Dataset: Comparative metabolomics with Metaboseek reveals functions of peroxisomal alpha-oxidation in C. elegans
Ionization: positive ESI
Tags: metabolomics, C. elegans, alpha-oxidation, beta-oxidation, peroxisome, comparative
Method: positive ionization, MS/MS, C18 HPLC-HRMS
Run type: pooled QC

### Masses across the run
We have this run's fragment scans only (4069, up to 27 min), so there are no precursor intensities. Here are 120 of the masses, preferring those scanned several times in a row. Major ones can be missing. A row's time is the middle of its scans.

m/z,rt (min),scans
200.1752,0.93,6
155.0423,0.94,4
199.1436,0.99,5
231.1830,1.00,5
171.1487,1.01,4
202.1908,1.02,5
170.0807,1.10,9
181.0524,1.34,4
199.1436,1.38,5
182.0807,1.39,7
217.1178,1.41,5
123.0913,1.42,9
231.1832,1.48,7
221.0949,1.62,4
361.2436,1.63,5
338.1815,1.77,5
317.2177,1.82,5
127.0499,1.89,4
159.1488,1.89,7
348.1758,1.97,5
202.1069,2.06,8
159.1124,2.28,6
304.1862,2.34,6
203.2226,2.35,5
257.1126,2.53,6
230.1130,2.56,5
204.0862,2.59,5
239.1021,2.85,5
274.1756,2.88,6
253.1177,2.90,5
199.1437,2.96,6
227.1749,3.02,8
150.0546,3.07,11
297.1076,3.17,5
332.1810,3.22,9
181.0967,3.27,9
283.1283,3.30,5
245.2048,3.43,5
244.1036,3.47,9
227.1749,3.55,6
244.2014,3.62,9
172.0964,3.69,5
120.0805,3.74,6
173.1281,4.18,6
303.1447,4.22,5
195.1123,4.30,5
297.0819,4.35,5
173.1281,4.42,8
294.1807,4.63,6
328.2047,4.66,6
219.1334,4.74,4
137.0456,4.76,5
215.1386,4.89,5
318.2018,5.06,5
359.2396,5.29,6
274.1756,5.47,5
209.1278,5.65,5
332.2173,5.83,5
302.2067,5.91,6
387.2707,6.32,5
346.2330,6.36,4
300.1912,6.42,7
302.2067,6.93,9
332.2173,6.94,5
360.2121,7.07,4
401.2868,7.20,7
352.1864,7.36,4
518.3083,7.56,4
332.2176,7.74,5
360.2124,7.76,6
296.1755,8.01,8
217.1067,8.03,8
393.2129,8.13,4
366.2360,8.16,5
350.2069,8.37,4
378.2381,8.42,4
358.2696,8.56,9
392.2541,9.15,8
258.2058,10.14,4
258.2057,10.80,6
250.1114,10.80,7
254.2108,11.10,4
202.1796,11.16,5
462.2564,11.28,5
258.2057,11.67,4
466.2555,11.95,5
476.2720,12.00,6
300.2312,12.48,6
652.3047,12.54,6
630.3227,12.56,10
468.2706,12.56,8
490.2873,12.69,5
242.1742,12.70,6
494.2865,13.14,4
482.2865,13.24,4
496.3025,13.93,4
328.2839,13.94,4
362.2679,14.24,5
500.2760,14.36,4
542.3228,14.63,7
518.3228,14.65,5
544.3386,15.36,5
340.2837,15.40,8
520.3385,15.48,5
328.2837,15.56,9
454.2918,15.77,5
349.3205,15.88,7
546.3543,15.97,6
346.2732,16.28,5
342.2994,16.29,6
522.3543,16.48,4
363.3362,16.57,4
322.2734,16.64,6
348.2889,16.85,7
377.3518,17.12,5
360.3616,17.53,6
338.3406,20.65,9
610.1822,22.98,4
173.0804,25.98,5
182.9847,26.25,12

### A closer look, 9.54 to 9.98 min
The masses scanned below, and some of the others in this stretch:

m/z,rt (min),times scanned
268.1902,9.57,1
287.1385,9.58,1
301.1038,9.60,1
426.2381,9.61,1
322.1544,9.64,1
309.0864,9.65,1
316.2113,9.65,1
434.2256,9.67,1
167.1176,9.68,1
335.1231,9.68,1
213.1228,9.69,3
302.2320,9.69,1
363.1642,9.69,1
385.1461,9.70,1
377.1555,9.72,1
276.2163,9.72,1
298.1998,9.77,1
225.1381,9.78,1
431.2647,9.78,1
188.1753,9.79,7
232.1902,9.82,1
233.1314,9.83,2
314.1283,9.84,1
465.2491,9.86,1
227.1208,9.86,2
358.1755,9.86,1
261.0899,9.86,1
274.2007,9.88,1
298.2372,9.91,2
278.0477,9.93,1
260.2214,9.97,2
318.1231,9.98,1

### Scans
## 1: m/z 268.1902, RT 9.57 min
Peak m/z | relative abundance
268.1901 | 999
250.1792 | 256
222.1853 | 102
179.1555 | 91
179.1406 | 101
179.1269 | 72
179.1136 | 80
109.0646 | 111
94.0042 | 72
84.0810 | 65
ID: Ion C15H26NO3+, likely [M+H]+ of C15H25NO3; structure open.

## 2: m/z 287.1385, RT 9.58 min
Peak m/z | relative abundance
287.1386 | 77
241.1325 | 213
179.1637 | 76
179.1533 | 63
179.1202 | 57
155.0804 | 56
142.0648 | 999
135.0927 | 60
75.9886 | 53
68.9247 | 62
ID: Ion C16H19N2O3+, likely [M+H]+ of C16H18N2O3; structure open. Estimated probability 0.94.
Assigned peaks:
- 142.0648 = C10H8N+ (loss of C6H11NO3)
- 155.0804 = C7H11N2O2+ (loss of C9H8O)
- 241.1325 = C15H17N2O+ (loss of CH2O2)
- 287.1386 = C16H19N2O3+ precursor

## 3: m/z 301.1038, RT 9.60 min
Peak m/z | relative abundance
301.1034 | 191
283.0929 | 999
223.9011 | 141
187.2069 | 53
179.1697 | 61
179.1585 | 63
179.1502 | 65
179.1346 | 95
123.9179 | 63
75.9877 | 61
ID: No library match. Ranked ion formulas (unconfirmed): C15H18NaO5+ 0.27. Losses from the precursor: H2O to 283.0929.

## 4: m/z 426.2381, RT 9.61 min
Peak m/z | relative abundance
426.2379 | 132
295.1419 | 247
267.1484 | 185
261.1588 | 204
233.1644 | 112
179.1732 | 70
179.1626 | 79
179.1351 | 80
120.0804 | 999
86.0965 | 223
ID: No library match. Ranked ion formulas (unconfirmed): C24H32N3O4+ 0.11. Small ions: 120.0804 C8H10N+, 86.0965 C5H12N+.

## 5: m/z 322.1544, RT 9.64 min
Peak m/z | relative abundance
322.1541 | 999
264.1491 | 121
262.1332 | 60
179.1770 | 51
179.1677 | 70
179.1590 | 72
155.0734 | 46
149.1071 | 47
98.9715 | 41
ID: Ion formula probably C19H20N3O2+. Estimated probability 0.51.
Assigned peaks:
- 149.1071 = C9H13N2+ (loss of C10H7NO2)
- 155.0734 = C11H9N+•
- 262.1332 = C17H16N3+ (loss of C2H4O2)
- 264.1491 = C17H18N3+ (loss of C2H2O2)
- 322.1541 = C19H20N3O2+ precursor

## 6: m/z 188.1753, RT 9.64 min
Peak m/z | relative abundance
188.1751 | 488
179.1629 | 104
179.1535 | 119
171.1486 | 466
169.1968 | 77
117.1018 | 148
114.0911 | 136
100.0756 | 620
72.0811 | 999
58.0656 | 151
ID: [M+H]+ of C9H21N3O; a weak lead is N1-Acetylspermidine, CC(=O)NCCCNCCCCN or something close to it. Estimated probability 0.68. Class: Carboximidic acids and derivatives.
Assigned peaks:
- 58.0656 = C3H8N+ (loss of C6H14N2O)
- 72.0811 = C4H10N+ (loss of C5H12N2O)
- 100.0756 = C5H10NO+ (loss of C4H12N2)
- 114.0911 = C6H12NO+ (loss of C3H10N2)
- 117.1018 = C5H13N2O+ (loss of C4H9N)
- 171.1486 = C9H19N2O+ (loss of NH3)
- 188.1751 = C9H22N3O+ precursor
Chance of each structure for C9H21N3O [M+H]+:
- N1-Acetylspermidine, CC(=O)NCCCNCCCCN 0.34
- none of these 0.66

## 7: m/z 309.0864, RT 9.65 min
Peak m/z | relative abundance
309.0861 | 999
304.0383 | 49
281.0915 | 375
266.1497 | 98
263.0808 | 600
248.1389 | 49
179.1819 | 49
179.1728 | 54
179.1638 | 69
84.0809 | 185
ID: Ion C17H13N2O4+, likely [M+H]+ of C17H12N2O4; structure open. Estimated probability 0.92.
Assigned peaks:
- 263.0808 = C16H11N2O2+ (loss of CH2O2)
- 281.0915 = C16H13N2O3+ (loss of CO)
- 309.0861 = C17H13N2O4+ precursor
Chance of each structure for C17H12N2O4 [M+H]+:
- Flazin, O=C(O)c1cc2c([nH]c3ccccc32)c(-c2ccc(CO)o2)n1 0.41
- none of these 0.59

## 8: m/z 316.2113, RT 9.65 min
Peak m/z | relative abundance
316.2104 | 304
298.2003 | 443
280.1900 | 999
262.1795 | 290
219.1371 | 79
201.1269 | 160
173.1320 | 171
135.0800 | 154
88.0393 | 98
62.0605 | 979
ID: Ion C16H30NO5+, likely [M+H]+ of C16H29NO5; structure open. Estimated probability 0.84.
Assigned peaks:
- 62.0605 = C2H8NO+
- 88.0393 = C3H6NO2+
- 135.0800 = C9H11O+
- 173.1320 = C13H17+
- 201.1269 = C14H17O+
- 219.1371 = C14H19O2+
- 262.1795 = C16H24NO2+ (loss of 3 H2O)
- 280.1900 = C16H26NO3+ (loss of 2 H2O)
- 298.2003 = C16H28NO4+ (loss of H2O)
- 316.2104 = C16H30NO5+ precursor

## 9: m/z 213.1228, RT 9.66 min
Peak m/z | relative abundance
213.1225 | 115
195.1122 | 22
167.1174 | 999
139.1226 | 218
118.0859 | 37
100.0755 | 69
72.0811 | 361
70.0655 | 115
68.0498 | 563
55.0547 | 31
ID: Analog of Pyroglutamylvaline (CC(C)C(NC(=O)C1CCC(=O)N1)C(=O)O); mass difference -15.9949, -O. Likely C10H16N2O3, observed as [M+H]+. Probably one oxygen fewer (a deoxy form); the site is not known. The scaffold is a hypothesis.
Assigned peaks:
- 55.0547 = C4H7+ (loss of C6H10N2O3)
- 68.0498 = C4H6N+ (loss of C6H11NO3)
- 70.0655 = C4H8N+ (loss of C6H9NO3)
- 72.0811 = C4H10N+ (loss of C6H7NO3)
- 100.0755 = C5H10NO+ (loss of C5H7NO2)
- 118.0859 = C5H12NO2+ (loss of C5H5NO)
- 139.1226 = C8H15N2+ (loss of C2H2O3)
- 167.1174 = C9H15N2O+ (loss of CH2O2)
- 195.1122 = C10H15N2O2+ (loss of H2O)
- 213.1225 = C10H17N2O3+ precursor

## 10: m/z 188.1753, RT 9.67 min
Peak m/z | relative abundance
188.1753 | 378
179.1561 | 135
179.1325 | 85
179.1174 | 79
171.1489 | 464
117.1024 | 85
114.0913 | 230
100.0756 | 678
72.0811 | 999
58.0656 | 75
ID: [M+H]+ of C9H21N3O; a weak lead is N1-Acetylspermidine, CC(=O)NCCCNCCCCN or something close to it. Estimated probability 0.68. Class: Carboximidic acids and derivatives.
Assigned peaks:
- 58.0656 = C3H8N+ (loss of C6H14N2O)
- 72.0811 = C4H10N+ (loss of C5H12N2O)
- 100.0756 = C5H10NO+ (loss of C4H12N2)
- 114.0913 = C6H12NO+ (loss of C3H10N2)
- 117.1024 = C5H13N2O+ (loss of C4H9N)
- 171.1489 = C9H19N2O+ (loss of NH3)
- 188.1753 = C9H22N3O+ precursor
Chance of each structure for C9H21N3O [M+H]+:
- N1-Acetylspermidine, CC(=O)NCCCNCCCCN 0.34
- none of these 0.66

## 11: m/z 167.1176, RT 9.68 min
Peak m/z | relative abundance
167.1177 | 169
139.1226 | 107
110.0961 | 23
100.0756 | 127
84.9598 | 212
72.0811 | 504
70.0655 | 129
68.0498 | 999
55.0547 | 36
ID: Ion C9H15N2O+, likely [M+H]+ of C9H14N2O; structure open. Estimated probability 0.86.
Assigned peaks:
- 68.0498 = C4H6N+ (loss of C5H9NO)
- 70.0655 = C4H8N+ (loss of C5H7NO)
- 72.0811 = C4H10N+ (loss of C5H5NO)
- 100.0756 = C5H10NO+ (loss of C4H5N)
- 139.1226 = C8H15N2+ (loss of CO)
- 167.1177 = C9H15N2O+ precursor

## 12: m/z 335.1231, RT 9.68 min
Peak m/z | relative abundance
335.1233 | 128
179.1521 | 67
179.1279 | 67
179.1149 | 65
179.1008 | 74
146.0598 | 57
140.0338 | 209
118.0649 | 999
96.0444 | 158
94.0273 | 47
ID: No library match. Ranked ion formulas (unconfirmed): C16H19N2O6+ 0.66. The first would be C16H18N2O6 as [M+H]+. If C16H19N2O6+: fragments: 146.0598 C9H8NO+, 140.0338 C6H6NO3+, 118.0649 C8H8N+, 96.0444 C5H6NO+.

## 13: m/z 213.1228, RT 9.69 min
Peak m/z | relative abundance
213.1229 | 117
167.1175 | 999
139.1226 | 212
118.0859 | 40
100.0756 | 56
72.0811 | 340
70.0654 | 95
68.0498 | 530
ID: Ion C10H17N2O3+, likely [M+H]+ of C10H16N2O3; structure open. Estimated probability 0.98. Class: Carboxylic acids and derivatives.
Assigned peaks:
- 68.0498 = C4H6N+ (loss of C6H11NO3)
- 70.0654 = C4H8N+ (loss of C6H9NO3)
- 72.0811 = C4H10N+ (loss of C6H7NO3)
- 100.0756 = C5H10NO+ (loss of C5H7NO2)
- 118.0859 = C5H12NO2+ (loss of C5H5NO)
- 139.1226 = C8H15N2+ (loss of C2H2O3)
- 167.1175 = C9H15N2O+ (loss of CH2O2)
- 213.1229 = C10H17N2O3+ precursor
Chance of each structure for C10H16N2O3 [M+H]+:
- CC(C)C(NC(=O)C1CCC=N1)C(=O)O (in silico) 0.14
- none of these 0.86

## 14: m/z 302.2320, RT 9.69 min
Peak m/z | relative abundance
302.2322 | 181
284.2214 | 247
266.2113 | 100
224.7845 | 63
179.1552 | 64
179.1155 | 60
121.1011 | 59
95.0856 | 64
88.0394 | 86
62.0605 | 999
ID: Ion C16H32NO4+, likely [M+H]+ of C16H31NO4; structure open. Estimated probability 0.93.
Assigned peaks:
- 62.0605 = C2H8NO+
- 88.0394 = C3H6NO2+
- 95.0856 = C7H11+
- 121.1011 = C9H13+
- 266.2113 = C16H28NO2+ (loss of 2 H2O)
- 284.2214 = C16H30NO3+ (loss of H2O)
- 302.2322 = C16H32NO4+ precursor

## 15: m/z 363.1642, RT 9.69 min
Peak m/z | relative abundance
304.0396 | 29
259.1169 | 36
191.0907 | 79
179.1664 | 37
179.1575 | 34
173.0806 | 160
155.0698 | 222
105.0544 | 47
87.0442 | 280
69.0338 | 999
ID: [M+H]+ of C16H26O9, probably CC(O)CC(=O)OC(C)CC(=O)OC(C)CC(=O)OC(C)CC(=O)O. Estimated probability 0.71. Class: Carboxylic acids and derivatives.
Assigned peaks:
- 69.0338 = C4H5O+
- 87.0442 = C4H7O2+
- 105.0544 = C4H9O3+
- 155.0698 = C8H11O3+
- 173.0806 = C8H13O4+ (loss of C8H14O5)
- 191.0907 = C8H15O5+ (loss of C8H12O4)
Chance of each structure for C16H26O9 [M+H]+:
- CC(O)CC(=O)OC(C)CC(=O)OC(C)CC(=O)OC(C)CC(=O)O 0.71
- none of these 0.29

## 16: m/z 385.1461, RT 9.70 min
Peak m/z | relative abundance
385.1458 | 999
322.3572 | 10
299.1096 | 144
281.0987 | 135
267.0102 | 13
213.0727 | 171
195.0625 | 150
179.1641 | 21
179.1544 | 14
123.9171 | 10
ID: Elutes with scan 15, and together they fit one molecule, C16H26O9, as [M+H]+ there and [M+Na]+ here. [M+Na]+ of C16H26O9, probably CC(O)CC(=O)OC(C)CC(=O)OC(C)CC(=O)OC(C)CC(=O)O. Estimated probability 0.77. Class: Carboxylic acids and derivatives.
Assigned peaks:
- 195.0625 = C8H12NaO4+ (loss of C8H14O5)
- 213.0727 = C8H14NaO5+ (loss of C8H12O4)
- 281.0987 = C12H18NaO6+ (loss of C4H8O3)
- 299.1096 = C12H20NaO7+ (loss of C4H6O2)
- 385.1458 = C16H26NaO9+ precursor
Chance of each structure for C16H26O9 [M+Na]+:
- CC(O)CC(=O)OC(C)CC(=O)OC(C)CC(=O)OC(C)CC(=O)O 0.77
- none of these 0.23

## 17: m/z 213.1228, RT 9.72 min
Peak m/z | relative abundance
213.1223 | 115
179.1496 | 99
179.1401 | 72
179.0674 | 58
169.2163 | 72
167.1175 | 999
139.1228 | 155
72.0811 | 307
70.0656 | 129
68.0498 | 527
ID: Ion C10H17N2O3+, likely [M+H]+ of C10H16N2O3; structure open. Estimated probability 0.96. Class: Carboxylic acids and derivatives.
Assigned peaks:
- 68.0498 = C4H6N+ (loss of C6H11NO3)
- 70.0656 = C4H8N+ (loss of C6H9NO3)
- 72.0811 = C4H10N+ (loss of C6H7NO3)
- 139.1228 = C8H15N2+ (loss of C2H2O3)
- 167.1175 = C9H15N2O+ (loss of CH2O2)
- 213.1223 = C10H17N2O3+ precursor
Chance of each structure for C10H16N2O3 [M+H]+:
- CC(C)C(NC(=O)C1CCC=N1)C(=O)O (in silico) 0.14
- none of these 0.86

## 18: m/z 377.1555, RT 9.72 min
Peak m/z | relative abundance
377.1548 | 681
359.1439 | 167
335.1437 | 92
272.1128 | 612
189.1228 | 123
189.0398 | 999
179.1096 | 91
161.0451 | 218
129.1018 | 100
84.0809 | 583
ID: Ion C16H29N2O4S2+, likely [M+H]+ of C16H28N2O4S2; structure open. Estimated probability 0.95.
Assigned peaks:
- 84.0809 = C5H10N+
- 129.1018 = C6H13N2O+
- 161.0451 = C7H13S2+
- 179.1096 = C8H19O2S+ (loss of C8H10N2O2S)
- 189.0398 = C8H13OS2+ (loss of C8H16N2O3)
- 189.1228 = C8H17N2O3+ (loss of C8H12OS2)
- 272.1128 = C13H22NOS2+ (loss of C3H7NO3)
- 377.1548 = C16H29N2O4S2+ precursor
Chance of each structure for C16H28N2O4S2 [M+H]+:
- CC(=O)NC(CCCCNC(=O)CCCCC1CCSS1)C(=O)O (in silico) 0.22
- none of these 0.78

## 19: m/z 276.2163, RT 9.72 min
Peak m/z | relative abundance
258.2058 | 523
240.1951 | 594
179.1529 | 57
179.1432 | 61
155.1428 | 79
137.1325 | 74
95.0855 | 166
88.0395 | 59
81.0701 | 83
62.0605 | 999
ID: Ion C14H30NO4+, likely [M+H]+ of C14H29NO4; structure open. Estimated probability 0.95.
Assigned peaks:
- 62.0605 = C2H8NO+
- 81.0701 = C6H9+
- 88.0395 = C3H6NO2+ (loss of C11H24O2)
- 95.0855 = C7H11+
- 137.1325 = C10H17+
- 155.1428 = C10H19O+ (loss of C4H11NO3)
- 179.1432 = C12H19O+
- 240.1951 = C14H26NO2+ (loss of 2 H2O)
- 258.2058 = C14H28NO3+ (loss of H2O)

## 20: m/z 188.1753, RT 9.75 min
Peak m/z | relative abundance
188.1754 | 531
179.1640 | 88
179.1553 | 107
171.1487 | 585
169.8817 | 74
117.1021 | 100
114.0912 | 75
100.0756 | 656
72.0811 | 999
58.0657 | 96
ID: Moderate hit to N1-Acetylspermidine, CC(=O)NCCCNCCCCN; C9H21N3O as [M+H]+. The formula is firmer than the structure. (Organic acids and derivatives / Carboximidic acids and derivatives).
Assigned peaks:
- 58.0657 = C3H8N+ (loss of C6H14N2O)
- 72.0811 = C4H10N+ (loss of C5H12N2O)
- 100.0756 = C5H10NO+ (loss of C4H12N2)
- 114.0912 = C6H12NO+ (loss of C3H10N2)
- 117.1021 = C5H13N2O+ (loss of C4H9N)
- 171.1487 = C9H19N2O+ (loss of NH3)
- 188.1754 = C9H22N3O+ precursor

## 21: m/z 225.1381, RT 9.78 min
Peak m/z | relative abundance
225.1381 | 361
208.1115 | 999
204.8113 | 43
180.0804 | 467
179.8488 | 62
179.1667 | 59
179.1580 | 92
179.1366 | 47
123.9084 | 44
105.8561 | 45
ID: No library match. Ranked ion formulas (unconfirmed): C15H17N2+ 0.96. The first would be C15H16N2 as [M+H]+. If C15H17N2+: peaks explained: 208.1115 C15H14N+, 180.0804 C13H10N+. Losses from the precursor: NH3 to 208.1115, C2H7N to 180.0804.

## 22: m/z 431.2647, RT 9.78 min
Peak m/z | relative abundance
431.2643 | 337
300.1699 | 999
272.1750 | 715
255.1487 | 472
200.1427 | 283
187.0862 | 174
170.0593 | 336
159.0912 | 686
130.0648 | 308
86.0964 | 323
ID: [M+H]+ of C23H34N4O4; a weak lead is CCC(C)C(NC(=O)C(N)Cc1c[nH]c2ccccc12)C(=O)NC(CC(C)C)C(=O)O or something close to it. Estimated probability 0.52.
Assigned peaks:
- 86.0964 = C5H12N+
- 130.0648 = C9H8N+
- 159.0912 = C10H11N2+
- 170.0593 = C11H8NO+
- 187.0862 = C11H11N2O+
- 200.1427 = C14H18N+
- 255.1487 = C16H19N2O+ (loss of C7H16N2O3)
- 272.1750 = C16H22N3O+ (loss of C7H13NO3)
- 300.1699 = C17H22N3O2+ (loss of C6H13NO2)
- 431.2643 = C23H35N4O4+ precursor
Chance of each structure for C23H34N4O4 [M+H]+:
- CCC(C)C(NC(=O)C(N)Cc1c[nH]c2ccccc12)C(=O)NC(CC(C)C)C(=O)O 0.13
- CCC(C)C(NC(=O)C(CC(C)C)NC(=O)C(N)Cc1c[nH]c2ccccc12)C(=O)O 0.11
- CCC(C)C(NC(=O)C(NC(=O)C(N)Cc1c[nH]c2ccccc12)C(C)CC)C(=O)O 0.09
- CC(C)CC(NC(=O)C(CC(C)C)NC(=O)C(N)Cc1c[nH]c2ccccc12)C(=O)O 0.09
- none of these 0.58

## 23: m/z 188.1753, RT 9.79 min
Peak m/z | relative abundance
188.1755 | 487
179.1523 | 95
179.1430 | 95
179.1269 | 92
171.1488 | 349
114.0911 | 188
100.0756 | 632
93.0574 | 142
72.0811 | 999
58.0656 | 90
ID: [M+H]+ of C9H21N3O; a weak lead is N1-Acetylspermidine, CC(=O)NCCCNCCCCN or something close to it. Estimated probability 0.67. Class: Carboximidic acids and derivatives.
Assigned peaks:
- 58.0656 = C3H8N+ (loss of C6H14N2O)
- 72.0811 = C4H10N+ (loss of C5H12N2O)
- 93.0574 = C6H7N+•
- 100.0756 = C5H10NO+ (loss of C4H12N2)
- 114.0911 = C6H12NO+ (loss of C3H10N2)
- 171.1488 = C9H19N2O+ (loss of NH3)
- 188.1755 = C9H22N3O+ precursor
Chance of each structure for C9H21N3O [M+H]+:
- N1-Acetylspermidine, CC(=O)NCCCNCCCCN 0.34
- none of these 0.66

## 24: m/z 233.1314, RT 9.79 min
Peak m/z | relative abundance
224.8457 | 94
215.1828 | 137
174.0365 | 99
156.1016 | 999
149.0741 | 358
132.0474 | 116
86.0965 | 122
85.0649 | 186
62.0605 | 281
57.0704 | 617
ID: Ion C10H21N2O2S+, likely [M+H]+ of C10H20N2O2S; structure open. Estimated probability 0.94. Class: Carboxylic acids and derivatives.
Assigned peaks:
- 57.0704 = C4H9+ (loss of C6H12N2O2S)
- 62.0605 = C2H8NO+ (loss of C8H13NOS)
- 85.0649 = C5H9O+ (loss of C5H12N2OS)
- 86.0965 = C5H12N+ (loss of C5H9NO2S)
- 132.0474 = C5H10NOS+ (loss of C5H11NO)
- 149.0741 = C5H13N2OS+ (loss of C5H8O)
- 156.1016 = C8H14NO2+ (loss of C2H7NS)
Chance of each structure for C10H20N2O2S [M+H]+:
- CCC(C)C(=O)NCCC(=O)NCCS (in silico) 0.15
- none of these 0.85

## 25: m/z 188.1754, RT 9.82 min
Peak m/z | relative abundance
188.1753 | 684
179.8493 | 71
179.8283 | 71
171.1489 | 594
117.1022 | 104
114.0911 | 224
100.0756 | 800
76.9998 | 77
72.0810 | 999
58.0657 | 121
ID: [M+H]+ of C9H21N3O; probably N8-Acetylspermidine, CC(=O)NCCCCNCCCN or a near isomer. Estimated probability 0.71. Class: Carboximidic acids and derivatives.
Assigned peaks:
- 58.0657 = C3H8N+ (loss of C6H14N2O)
- 72.0810 = C4H10N+ (loss of C5H12N2O)
- 100.0756 = C5H10NO+ (loss of C4H12N2)
- 114.0911 = C6H12NO+ (loss of C3H10N2)
- 117.1022 = C5H13N2O+ (loss of C4H9N)
- 171.1489 = C9H19N2O+ (loss of NH3)
- 188.1753 = C9H22N3O+ precursor

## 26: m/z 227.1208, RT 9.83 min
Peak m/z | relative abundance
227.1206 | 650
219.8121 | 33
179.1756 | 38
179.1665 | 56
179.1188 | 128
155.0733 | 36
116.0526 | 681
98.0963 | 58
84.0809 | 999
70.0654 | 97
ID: Ion C11H19N2OS+, likely [M+H]+ of C11H18N2OS; structure open. Estimated probability 0.78.
Assigned peaks:
- 70.0654 = C4H8N+ (loss of C7H11NOS)
- 84.0809 = C5H10N+ (loss of C6H9NOS)
- 98.0963 = C6H12N+ (loss of C5H7NOS)
- 116.0526 = C5H10NS+ (loss of C6H9NO)
- 227.1206 = C11H19N2OS+ precursor

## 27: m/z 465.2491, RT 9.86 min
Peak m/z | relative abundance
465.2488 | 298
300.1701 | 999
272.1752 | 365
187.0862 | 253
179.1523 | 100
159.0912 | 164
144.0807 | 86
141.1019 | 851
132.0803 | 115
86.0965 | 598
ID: [M+H]+ of C26H32N4O4; a weak lead is CCC(C)C(N)C(=O)NC(Cc1c[nH]c2ccccc12)C(=O)NC(Cc1ccccc1)C(=O)O or something close to it. Estimated probability 0.51. Class: Polypeptides.
Assigned peaks:
- 86.0965 = C5H12N+
- 132.0803 = C9H10N+
- 141.1019 = C7H13N2O+
- 144.0807 = C10H10N+
- 159.0912 = C10H11N2+
- 187.0862 = C11H11N2O+
- 272.1752 = C16H22N3O+ (loss of C10H11NO3)
- 300.1701 = C17H22N3O2+ (loss of C9H11NO2)
- 465.2488 = C26H33N4O4+ precursor

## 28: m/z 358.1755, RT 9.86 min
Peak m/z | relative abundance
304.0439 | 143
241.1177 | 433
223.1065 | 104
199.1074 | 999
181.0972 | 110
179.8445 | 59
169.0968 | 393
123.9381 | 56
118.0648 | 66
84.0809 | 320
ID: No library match. Ranked ion formulas (unconfirmed): C19H24N3O4+ 0.72. The first would be C19H23N3O4 as [M+H]+. If C19H24N3O4+: assigned ions: 241.1177 C11H17N2O4+, 223.1065 C11H15N2O3+, 199.1074 C9H15N2O3+, 181.0972 C9H13N2O2+, 169.0968 C8H13N2O2+, 118.0648 C8H8N+, 84.0809 C5H10N+.

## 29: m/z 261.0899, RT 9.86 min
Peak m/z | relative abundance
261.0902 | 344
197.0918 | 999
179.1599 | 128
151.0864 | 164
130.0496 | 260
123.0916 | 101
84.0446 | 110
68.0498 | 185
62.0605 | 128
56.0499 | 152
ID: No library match. Ranked ion formulas (unconfirmed): C10H17N2O4S+ 0.20. Small ions: 151.0864 C8H11N2O+, 130.0496 C5H8NO3+, 123.0916 C7H11N2+, 84.0446 C4H6NO+.

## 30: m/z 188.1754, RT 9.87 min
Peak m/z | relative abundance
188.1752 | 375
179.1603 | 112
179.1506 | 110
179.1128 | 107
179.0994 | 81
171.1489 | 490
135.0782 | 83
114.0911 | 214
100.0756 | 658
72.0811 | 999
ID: [M+H]+ of C9H21N3O; a weak lead is N8-Acetylspermidine, CC(=O)NCCCCNCCCN or something close to it. Estimated probability 0.69. Class: Carboximidic acids and derivatives. A better scan would help confirm this.
Assigned peaks:
- 72.0811 = C4H10N+ (loss of C5H12N2O)
- 100.0756 = C5H10NO+ (loss of C4H12N2)
- 114.0911 = C6H12NO+ (loss of C3H10N2)
- 171.1489 = C9H19N2O+ (loss of NH3)
- 188.1752 = C9H22N3O+ precursor

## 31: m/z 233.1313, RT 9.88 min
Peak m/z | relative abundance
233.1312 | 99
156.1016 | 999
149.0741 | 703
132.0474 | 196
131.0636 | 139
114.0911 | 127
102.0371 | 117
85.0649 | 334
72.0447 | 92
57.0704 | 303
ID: Ion C10H21N2O2S+, likely [M+H]+ of C10H20N2O2S; structure open. Estimated probability 0.98. Class: Carboxylic acids and derivatives.
Assigned peaks:
- 57.0704 = C4H9+ (loss of C6H12N2O2S)
- 72.0447 = C3H6NO+ (loss of C7H15NOS)
- 85.0649 = C5H9O+ (loss of C5H12N2OS)
- 102.0371 = C4H8NS+ (loss of C6H13NO2)
- 114.0911 = C6H12NO+ (loss of C4H9NOS)
- 131.0636 = C5H11N2S+ (loss of C5H10O2)
- 132.0474 = C5H10NOS+ (loss of C5H11NO)
- 149.0741 = C5H13N2OS+ (loss of C5H8O)
- 156.1016 = C8H14NO2+ (loss of C2H7NS)
- 233.1312 = C10H21N2O2S+ precursor
Chance of each structure for C10H20N2O2S [M+H]+:
- CCC(C)C(=O)NCCC(=O)NCCS (in silico) 0.15
- none of these 0.85

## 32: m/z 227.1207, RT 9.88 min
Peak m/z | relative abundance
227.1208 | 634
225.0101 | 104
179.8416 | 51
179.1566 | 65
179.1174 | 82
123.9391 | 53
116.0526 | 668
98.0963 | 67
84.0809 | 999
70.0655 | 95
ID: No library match. Ranked ion formulas (unconfirmed): C11H19N2OS+ 0.38. Small ions: 98.0963 C6H12N+, 84.0809 C5H10N+.

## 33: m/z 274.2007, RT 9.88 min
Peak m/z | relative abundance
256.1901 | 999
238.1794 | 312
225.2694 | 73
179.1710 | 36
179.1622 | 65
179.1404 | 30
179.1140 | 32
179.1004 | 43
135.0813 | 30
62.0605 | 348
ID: Ion C14H28NO4+, likely [M+H]+ of C14H27NO4; structure open. Estimated probability 0.81.
Assigned peaks:
- 62.0605 = C2H8NO+
- 238.1794 = C14H24NO2+ (loss of 2 H2O)
- 256.1901 = C14H26NO3+ (loss of H2O)

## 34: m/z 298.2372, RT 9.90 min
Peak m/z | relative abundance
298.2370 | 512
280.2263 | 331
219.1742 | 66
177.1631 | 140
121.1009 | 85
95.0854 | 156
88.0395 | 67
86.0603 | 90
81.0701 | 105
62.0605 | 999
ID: Composition C17H32NO3+; not identified further. Estimated probability 1.00.
Assigned peaks:
- 62.0605 = C2H8NO+
- 81.0701 = C6H9+
- 86.0603 = C4H8NO+
- 88.0395 = C3H6NO2+
- 95.0854 = C7H11+
- 121.1009 = C9H13+ (loss of C8H19NO3)
- 177.1631 = C13H21+ (loss of C4H11NO3)
- 219.1742 = C15H23O+
- 280.2263 = C17H30NO2+ (loss of H2O)
- 298.2370 = C17H32NO3+ precursor

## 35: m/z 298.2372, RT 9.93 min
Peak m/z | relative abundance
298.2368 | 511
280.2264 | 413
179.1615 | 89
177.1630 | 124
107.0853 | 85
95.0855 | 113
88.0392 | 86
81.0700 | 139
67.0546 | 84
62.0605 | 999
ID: Composition C17H32NO3+; not identified further. Estimated probability 1.00.
Assigned peaks:
- 62.0605 = C2H8NO+
- 67.0546 = C5H7+
- 81.0700 = C6H9+
- 88.0392 = C3H6NO2+
- 95.0855 = C7H11+
- 107.0853 = C8H11+ (loss of C9H21NO3)
- 177.1630 = C13H21+ (loss of C4H11NO3)
- 280.2264 = C17H30NO2+ (loss of H2O)
- 298.2368 = C17H32NO3+ precursor

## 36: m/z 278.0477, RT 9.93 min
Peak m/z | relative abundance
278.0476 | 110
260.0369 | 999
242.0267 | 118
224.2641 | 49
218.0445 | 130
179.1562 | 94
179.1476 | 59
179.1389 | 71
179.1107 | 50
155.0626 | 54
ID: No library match. Ranked ion formulas (unconfirmed): C13H12NO4S+ 0.83. The first would be C13H11NO4S as [M+H]+. If C13H12NO4S+: fragments: 260.0369 C13H10NO3S+, 242.0267 C13H8NO2S+, 218.0445 C11H8NO4+. Losses from the precursor: H2O to 260.0369, 2 H2O to 242.0267.

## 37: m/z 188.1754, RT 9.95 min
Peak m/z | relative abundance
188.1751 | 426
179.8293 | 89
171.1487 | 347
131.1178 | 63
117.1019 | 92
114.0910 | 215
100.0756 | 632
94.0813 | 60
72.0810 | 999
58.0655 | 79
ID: [M+H]+ of C9H21N3O; probably N8-Acetylspermidine, CC(=O)NCCCCNCCCN or a near isomer. Estimated probability 0.72. Class: Carboximidic acids and derivatives.
Assigned peaks:
- 58.0655 = C3H8N+ (loss of C6H14N2O)
- 72.0810 = C4H10N+ (loss of C5H12N2O)
- 100.0756 = C5H10NO+ (loss of C4H12N2)
- 114.0910 = C6H12NO+ (loss of C3H10N2)
- 117.1019 = C5H13N2O+ (loss of C4H9N)
- 131.1178 = C6H15N2O+ (loss of C3H7N)
- 171.1487 = C9H19N2O+ (loss of NH3)
- 188.1751 = C9H22N3O+ precursor

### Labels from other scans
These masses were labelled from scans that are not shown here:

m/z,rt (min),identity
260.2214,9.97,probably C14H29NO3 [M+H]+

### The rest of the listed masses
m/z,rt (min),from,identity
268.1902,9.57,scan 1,probably C15H25NO3 [M+H]+
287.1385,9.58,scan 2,probably C16H18N2O3 [M+H]+
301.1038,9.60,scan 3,unknown
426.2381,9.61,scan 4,unknown
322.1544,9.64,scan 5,tentatively C19H20N3O2+
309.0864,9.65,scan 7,probably C17H12N2O4 [M+H]+
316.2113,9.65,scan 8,probably C16H29NO5 [M+H]+
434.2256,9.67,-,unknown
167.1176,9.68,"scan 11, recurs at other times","probably C9H14N2O [M+H]+ (perhaps background, or a peak's tail)"
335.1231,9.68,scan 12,unknown
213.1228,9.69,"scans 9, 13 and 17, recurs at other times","probably C10H16N2O3 [M+H]+ (perhaps background, or a peak's tail)"
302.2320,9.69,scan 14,probably C16H31NO4 [M+H]+
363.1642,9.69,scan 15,"likely CC(O)CC(=O)OC(C)CC(=O)OC(C)CC(=O)OC(C)CC(=O)O, C16H26O9 [M+H]+"
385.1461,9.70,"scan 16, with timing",probably [M+Na]+ of the molecule that gives 363.1642 (C16H26O9)
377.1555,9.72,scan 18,probably C16H28N2O4S2 [M+H]+
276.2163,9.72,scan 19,probably C14H29NO4 [M+H]+
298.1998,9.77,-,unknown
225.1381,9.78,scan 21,unknown
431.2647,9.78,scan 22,"tentatively CCC(C)C(NC(=O)C(N)Cc1c[nH]c2ccccc12)C(=O)NC(CC(C)C)C(=O)O or an isomer, C23H34N4O4 [M+H]+"
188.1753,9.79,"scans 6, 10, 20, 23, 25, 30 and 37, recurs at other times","likely N8-Acetylspermidine or an isomer, C9H21N3O [M+H]+ (perhaps background, or a peak's tail)"
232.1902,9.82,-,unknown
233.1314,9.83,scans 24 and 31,probably C10H20N2O2S [M+H]+
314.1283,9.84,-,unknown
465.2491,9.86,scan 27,"tentatively CCC(C)C(N)C(=O)NC(Cc1c[nH]c2ccccc12)C(=O)NC(Cc1ccccc1)C(=O)O or an isomer, C26H32N4O4 [M+H]+"
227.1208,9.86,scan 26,probably C11H18N2OS [M+H]+
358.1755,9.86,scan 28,unknown
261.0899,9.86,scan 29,unknown
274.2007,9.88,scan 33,probably C14H27NO4 [M+H]+
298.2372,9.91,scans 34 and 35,C17H32NO3+
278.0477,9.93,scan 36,unknown
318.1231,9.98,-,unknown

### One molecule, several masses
- At 9.69 min, 2 masses probably come from one molecule, likely CC(O)CC(=O)OC(C)CC(=O)OC(C)CC(=O)OC(C)CC(=O)O (C16H26O9): 363.1642 [M+H]+ and 385.1461 [M+Na]+.